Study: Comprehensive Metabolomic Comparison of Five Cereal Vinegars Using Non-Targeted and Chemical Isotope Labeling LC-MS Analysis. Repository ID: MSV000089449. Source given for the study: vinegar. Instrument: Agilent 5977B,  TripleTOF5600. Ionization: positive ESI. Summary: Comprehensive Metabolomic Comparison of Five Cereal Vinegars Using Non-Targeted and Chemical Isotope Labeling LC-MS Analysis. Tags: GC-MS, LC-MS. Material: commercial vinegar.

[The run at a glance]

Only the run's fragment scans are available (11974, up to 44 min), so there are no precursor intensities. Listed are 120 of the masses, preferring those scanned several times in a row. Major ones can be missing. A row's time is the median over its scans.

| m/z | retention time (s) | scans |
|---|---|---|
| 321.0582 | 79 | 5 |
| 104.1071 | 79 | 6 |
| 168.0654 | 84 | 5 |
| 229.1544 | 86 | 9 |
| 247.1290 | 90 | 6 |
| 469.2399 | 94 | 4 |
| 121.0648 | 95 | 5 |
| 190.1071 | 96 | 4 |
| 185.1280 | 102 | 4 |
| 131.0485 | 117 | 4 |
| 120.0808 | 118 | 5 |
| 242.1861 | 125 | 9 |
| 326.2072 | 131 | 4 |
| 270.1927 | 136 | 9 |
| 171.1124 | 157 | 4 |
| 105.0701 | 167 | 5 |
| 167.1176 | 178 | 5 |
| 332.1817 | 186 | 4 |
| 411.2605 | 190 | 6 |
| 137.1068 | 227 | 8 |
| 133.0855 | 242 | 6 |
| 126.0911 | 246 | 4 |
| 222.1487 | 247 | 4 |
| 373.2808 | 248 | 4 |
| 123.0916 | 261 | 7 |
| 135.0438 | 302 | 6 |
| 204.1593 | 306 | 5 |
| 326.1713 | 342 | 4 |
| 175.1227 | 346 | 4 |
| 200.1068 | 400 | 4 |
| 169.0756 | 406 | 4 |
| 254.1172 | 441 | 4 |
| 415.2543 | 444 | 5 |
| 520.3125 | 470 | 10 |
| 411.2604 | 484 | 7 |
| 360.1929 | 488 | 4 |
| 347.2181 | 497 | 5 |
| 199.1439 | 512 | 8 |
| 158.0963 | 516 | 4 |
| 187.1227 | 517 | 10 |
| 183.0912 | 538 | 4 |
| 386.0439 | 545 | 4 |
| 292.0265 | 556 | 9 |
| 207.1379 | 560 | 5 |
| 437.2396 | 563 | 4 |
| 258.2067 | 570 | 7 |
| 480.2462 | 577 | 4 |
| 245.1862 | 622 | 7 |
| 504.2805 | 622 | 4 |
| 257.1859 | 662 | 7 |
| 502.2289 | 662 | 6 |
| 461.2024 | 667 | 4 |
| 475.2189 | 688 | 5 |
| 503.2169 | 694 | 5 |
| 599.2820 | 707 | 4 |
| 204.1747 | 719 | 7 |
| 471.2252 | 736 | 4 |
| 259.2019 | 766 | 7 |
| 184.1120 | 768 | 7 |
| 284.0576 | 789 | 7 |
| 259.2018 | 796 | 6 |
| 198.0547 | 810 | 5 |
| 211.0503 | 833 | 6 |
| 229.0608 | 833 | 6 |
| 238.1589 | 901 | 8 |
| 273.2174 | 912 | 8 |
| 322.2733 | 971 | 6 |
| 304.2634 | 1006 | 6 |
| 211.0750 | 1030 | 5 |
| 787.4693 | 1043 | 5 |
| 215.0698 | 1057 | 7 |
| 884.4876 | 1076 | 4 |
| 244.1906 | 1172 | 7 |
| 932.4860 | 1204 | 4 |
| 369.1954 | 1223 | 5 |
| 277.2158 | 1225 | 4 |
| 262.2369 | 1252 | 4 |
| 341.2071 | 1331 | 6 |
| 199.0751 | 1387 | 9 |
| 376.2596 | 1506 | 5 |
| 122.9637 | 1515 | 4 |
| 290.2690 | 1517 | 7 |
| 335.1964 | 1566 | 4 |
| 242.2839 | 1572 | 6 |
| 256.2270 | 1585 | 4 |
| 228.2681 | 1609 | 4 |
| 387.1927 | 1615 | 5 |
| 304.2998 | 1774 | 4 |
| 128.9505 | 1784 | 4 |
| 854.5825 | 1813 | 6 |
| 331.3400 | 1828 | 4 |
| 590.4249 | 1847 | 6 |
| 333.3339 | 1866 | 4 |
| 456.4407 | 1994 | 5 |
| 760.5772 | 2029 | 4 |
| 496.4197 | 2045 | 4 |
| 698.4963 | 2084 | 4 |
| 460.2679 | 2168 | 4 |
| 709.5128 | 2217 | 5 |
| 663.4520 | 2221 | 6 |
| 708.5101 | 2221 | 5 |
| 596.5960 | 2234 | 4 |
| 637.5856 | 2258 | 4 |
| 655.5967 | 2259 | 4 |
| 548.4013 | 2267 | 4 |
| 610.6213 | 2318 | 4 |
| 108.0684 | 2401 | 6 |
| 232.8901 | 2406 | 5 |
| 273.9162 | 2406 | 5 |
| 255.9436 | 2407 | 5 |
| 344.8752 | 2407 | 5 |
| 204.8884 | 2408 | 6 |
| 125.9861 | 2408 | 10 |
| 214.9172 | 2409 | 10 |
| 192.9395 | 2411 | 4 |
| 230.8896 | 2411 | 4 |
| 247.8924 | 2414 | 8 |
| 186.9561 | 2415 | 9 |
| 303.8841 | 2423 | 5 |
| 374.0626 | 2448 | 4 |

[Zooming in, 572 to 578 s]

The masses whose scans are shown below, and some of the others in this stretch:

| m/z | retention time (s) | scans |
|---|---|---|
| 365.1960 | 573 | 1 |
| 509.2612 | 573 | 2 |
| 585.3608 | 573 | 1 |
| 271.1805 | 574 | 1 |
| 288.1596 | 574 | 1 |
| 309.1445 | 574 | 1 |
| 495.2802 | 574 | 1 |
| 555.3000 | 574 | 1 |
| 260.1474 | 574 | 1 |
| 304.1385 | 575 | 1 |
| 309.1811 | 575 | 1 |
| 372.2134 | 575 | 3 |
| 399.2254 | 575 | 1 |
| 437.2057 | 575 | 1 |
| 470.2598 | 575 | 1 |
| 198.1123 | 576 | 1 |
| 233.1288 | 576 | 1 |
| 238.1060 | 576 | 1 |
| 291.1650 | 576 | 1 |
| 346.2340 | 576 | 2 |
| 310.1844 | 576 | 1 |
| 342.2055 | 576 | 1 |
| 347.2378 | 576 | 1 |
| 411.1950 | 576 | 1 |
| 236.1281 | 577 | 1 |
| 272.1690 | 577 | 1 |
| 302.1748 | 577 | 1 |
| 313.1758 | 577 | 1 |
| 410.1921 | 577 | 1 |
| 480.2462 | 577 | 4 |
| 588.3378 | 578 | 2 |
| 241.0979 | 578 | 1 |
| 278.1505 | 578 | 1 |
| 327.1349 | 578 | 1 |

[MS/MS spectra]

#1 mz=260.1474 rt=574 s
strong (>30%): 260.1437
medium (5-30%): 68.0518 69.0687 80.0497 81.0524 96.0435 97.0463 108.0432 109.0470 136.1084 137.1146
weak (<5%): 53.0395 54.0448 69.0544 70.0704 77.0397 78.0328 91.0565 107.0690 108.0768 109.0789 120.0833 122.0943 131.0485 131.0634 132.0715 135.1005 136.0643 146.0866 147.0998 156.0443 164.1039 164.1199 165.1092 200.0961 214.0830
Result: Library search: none. No formula scored well. By mass alone: 80.0497 C5H6N+, 77.0397 C6H5+, 53.0395 C4H5+.

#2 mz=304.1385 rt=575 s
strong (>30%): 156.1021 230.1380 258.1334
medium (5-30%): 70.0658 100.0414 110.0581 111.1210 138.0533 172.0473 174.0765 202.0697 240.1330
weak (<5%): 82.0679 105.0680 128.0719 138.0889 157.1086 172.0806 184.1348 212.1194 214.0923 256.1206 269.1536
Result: Ion formula C13H22NO7+; adduct and structure open. (p = 0.95). Likely class: Carboxylic acids and derivatives.
Peaks:
70.0658 C4H8N+
156.1021 C8H14NO2+ (loss of C5H8O5)
174.0765 C7H12NO4+ (loss of C6H10O3)
214.0923 C6H16NO7+ (loss of C7H6)
230.1380 C11H20NO4+ (loss of C2H2O3)
258.1334 C12H20NO5+ (loss of CH2O2)

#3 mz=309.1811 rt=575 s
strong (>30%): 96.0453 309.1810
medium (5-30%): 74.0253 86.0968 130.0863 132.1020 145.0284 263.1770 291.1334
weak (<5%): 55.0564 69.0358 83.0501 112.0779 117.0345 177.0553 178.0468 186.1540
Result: Best ion formula, uncertain: C16H25N2O4+. (p = 0.71). Likely class: Carboxylic acids and derivatives.
Peaks:
83.0501 C5H7O+
86.0968 C5H12N+
96.0453 C5H6NO+
117.0345 C8H5O+ (loss of C8H20N2O3)
130.0863 C6H12NO2+ (loss of C10H13NO2)
132.1020 C6H14NO2+ (loss of C10H11NO2)
145.0284 C9H5O2+
177.0553 C10H9O3+ (loss of C6H16N2O)
263.1770 C15H23N2O2+ (loss of CH2O2)
309.1810 precursor

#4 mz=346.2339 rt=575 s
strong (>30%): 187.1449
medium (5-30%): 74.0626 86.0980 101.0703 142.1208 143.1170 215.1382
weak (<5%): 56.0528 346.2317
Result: Tentatively Thr-Ile-Leu, CCC(C)C(NC(=O)C(N)C(C)O)C(=O)NC(CC(C)C)C(=O)O or a related isomer (C16H31N3O5, [M+H]+). (p = 0.51). Likely class: Polypeptides.
Peaks:
101.0703 C4H9N2O+
143.1170 C7H15N2O+
187.1449 C9H19N2O2+ (loss of C7H13NO3)
215.1382 C10H19N2O3+ (loss of C6H13NO2)
346.2317 precursor
Structure candidates for C16H31N3O5 [M+H]+, most likely first:
Thr-Ile-Leu, CCC(C)C(NC(=O)C(N)C(C)O)C(=O)NC(CC(C)C)C(=O)O 4%
Thr-Ile-Ile, CCC(C)C(NC(=O)C(NC(=O)C(N)C(C)O)C(C)CC)C(=O)O 4%
Thr-Leu-Leu, CC(C)CC(NC(=O)C(CC(C)C)NC(=O)C(N)C(C)O)C(=O)O 4%
Thr-Leu-Ile, CCC(C)C(NC(=O)C(CC(C)C)NC(=O)C(N)C(C)O)C(=O)O 4%
something else 84%

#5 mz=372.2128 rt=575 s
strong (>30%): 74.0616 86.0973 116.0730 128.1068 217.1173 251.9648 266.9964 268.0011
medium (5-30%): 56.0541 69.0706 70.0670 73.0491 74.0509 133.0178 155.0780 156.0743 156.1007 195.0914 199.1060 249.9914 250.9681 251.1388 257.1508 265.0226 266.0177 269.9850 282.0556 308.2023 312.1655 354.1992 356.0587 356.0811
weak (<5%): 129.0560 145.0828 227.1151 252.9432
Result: Ion C17H30N3O6+, likely [M+H]+ of C17H29N3O6; structure open. Some main peaks are unassigned, so the spectrum may be mixed.

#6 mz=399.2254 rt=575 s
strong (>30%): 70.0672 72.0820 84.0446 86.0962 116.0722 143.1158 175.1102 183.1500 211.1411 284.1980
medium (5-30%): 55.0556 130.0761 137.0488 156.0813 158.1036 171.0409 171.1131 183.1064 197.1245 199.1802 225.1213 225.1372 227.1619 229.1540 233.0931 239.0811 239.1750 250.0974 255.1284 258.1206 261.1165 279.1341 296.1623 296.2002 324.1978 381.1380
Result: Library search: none. No formula scored well. By mass alone: 156.0813 C11H10N+, 86.0962 C5H12N+, 84.0446 C4H6NO+, 72.0820 C4H10N+.

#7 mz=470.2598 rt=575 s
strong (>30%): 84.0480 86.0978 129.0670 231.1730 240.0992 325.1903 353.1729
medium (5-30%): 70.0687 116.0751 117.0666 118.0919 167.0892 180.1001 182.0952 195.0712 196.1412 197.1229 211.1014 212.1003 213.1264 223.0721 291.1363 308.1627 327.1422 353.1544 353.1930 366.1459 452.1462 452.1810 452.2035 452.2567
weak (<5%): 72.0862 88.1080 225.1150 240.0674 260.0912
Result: Best ion formula, uncertain: C21H36N5O7+. This spectrum alone may not be enough to confirm it. (p = 0.59).
Peaks:
117.0666 C4H9N2O2+
129.0670 C5H9N2O2+
196.1412 C5H18N5O3+
223.0721 C10H11N2O4+
231.1730 C14H21N3+•
240.0674 C14H10NO3+
240.0992 C10H14N3O4+
353.1729 C17H25N2O6+ (loss of C4H11N3O)

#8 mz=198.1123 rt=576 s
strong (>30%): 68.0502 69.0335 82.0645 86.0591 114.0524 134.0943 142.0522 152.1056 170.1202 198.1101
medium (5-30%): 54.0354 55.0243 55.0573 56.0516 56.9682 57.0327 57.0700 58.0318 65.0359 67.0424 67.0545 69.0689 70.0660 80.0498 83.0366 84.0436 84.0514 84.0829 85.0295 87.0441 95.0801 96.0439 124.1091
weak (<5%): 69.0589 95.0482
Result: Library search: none. No formula scored well. By mass alone: 87.0441 C4H7O2+, 86.0591 C4H8NO+, 85.0295 C4H5O2+, 80.0498 C5H6N+, 70.0660 C4H8N+, 69.0689 C5H9+, 68.0502 C4H6N+, 67.0545 C5H7+, 57.0700 C4H9+, 57.0327 C3H5O+.

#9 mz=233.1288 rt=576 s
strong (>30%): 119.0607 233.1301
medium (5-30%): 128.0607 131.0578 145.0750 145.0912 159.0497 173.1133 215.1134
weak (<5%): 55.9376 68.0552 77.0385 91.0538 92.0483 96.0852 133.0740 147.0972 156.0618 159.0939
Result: Best ion formula, uncertain: C13H17N2O2+.

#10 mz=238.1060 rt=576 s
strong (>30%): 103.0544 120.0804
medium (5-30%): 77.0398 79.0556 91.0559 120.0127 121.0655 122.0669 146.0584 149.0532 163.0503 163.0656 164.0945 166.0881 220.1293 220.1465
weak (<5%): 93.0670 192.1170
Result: Ion C12H16NO4+, likely [M+H]+ of C12H15NO4; structure open. (p = 0.89).
Peaks:
77.0398 C6H5+ (loss of C6H11NO4)
103.0544 C8H7+ (loss of C4H9NO4)
120.0804 C8H10N+ (loss of C4H6O4)
121.0655 C8H9O+ (loss of C4H7NO3)
Structure candidates for C12H15NO4 [M+H]+, most likely first:
ethoxycarbonyl (2R)-2-amino-3-phenylpropanoate, CCOC(=O)OC(=O)C(N)Cc1ccccc1 7%
N-lactoyl-phenylalanine, CC(O)C(=O)NC(Cc1ccccc1)C(=O)O 7%
2-hydroxypropanoyl (2S)-2-amino-3-phenylpropanoate, CC(O)C(=O)OC(=O)C(N)Cc1ccccc1 4%
something else 82%

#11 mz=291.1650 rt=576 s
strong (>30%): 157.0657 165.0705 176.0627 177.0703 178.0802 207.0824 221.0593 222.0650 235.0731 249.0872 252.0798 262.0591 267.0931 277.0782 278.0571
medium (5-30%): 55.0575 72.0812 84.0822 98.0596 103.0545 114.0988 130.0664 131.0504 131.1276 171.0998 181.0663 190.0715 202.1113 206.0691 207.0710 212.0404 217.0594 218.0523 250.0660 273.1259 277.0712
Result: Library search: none. No formula scored well. By mass alone: 130.0664 C9H8N+, 72.0812 C4H10N+.

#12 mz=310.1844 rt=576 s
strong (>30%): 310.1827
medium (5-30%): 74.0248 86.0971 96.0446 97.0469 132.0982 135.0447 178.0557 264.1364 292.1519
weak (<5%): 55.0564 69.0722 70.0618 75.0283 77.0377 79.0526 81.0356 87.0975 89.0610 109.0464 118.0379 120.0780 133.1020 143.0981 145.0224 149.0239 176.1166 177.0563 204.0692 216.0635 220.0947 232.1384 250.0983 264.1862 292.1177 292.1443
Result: Best ion formula, uncertain: C16H25N2O4+. What was isolated is the M+1 isotope of that ion. (p = 0.64)

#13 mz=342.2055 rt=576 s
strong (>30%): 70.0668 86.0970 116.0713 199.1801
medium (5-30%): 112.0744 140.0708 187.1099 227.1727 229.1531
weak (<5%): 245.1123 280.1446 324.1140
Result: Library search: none. No formula scored well. By mass alone: 116.0713 C5H10NO2+, 86.0970 C5H12N+.

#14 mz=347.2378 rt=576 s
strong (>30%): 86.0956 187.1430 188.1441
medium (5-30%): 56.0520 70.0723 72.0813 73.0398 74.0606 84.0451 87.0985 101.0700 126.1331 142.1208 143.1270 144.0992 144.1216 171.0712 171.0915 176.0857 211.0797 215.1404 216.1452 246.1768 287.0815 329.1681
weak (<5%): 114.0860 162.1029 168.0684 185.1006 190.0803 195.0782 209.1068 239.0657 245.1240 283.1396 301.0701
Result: Best ion formula, uncertain: C16H32N3O5+. What was isolated is the M+1 isotope of that ion.

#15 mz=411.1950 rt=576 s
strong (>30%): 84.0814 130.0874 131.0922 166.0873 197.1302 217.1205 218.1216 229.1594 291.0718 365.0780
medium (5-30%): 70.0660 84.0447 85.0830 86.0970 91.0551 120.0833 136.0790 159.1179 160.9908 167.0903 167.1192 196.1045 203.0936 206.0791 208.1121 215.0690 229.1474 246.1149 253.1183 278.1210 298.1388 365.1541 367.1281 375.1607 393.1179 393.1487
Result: Ion C19H28N3O7+, likely [M+H]+ of C19H27N3O7; structure open. What was isolated is the M+1 isotope of that ion. (p = 0.77)

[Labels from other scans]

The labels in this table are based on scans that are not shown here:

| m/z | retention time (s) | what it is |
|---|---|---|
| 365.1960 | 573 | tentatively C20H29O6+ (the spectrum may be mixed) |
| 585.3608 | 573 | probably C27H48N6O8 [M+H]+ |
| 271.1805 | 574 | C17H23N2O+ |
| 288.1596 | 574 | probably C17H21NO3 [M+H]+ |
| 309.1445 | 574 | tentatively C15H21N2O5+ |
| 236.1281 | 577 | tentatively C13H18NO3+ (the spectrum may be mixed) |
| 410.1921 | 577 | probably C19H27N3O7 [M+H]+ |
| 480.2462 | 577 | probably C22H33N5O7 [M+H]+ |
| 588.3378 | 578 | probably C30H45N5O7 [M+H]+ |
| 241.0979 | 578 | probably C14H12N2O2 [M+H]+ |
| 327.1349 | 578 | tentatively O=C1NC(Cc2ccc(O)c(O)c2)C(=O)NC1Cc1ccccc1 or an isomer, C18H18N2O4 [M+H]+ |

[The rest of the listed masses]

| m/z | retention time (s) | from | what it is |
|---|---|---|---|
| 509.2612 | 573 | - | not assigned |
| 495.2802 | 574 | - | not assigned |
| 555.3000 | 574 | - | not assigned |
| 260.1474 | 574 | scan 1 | not assigned |
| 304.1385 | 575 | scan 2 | C13H22NO7+ |
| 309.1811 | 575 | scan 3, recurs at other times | tentatively C16H25N2O4+ (perhaps background, or a peak's tail) |
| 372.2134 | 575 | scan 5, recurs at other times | probably C17H29N3O6 [M+H]+ (the spectrum may be mixed) (perhaps background, or a peak's tail) |
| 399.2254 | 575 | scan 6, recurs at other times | not assigned (perhaps background, or a peak's tail) |
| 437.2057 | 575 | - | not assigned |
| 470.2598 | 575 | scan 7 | tentatively C21H36N5O7+ |
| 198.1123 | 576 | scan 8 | not assigned |
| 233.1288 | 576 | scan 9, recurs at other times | tentatively C13H17N2O2+ (perhaps background, or a peak's tail) |
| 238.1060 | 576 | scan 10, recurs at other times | probably C12H15NO4 [M+H]+ (perhaps background, or a peak's tail) |
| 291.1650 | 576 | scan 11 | not assigned |
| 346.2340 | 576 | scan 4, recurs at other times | tentatively Thr-Ile-Leu or an isomer, C16H31N3O5 [M+H]+ (perhaps background, or a peak's tail) |
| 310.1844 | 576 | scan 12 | perhaps an isotope peak of C16H25N2O4+ |
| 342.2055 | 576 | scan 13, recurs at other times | not assigned (perhaps background, or a peak's tail) |
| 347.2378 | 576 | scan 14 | perhaps an isotope peak of C16H32N3O5+ |
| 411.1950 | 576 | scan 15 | perhaps an isotope peak of C19H28N3O7+ |
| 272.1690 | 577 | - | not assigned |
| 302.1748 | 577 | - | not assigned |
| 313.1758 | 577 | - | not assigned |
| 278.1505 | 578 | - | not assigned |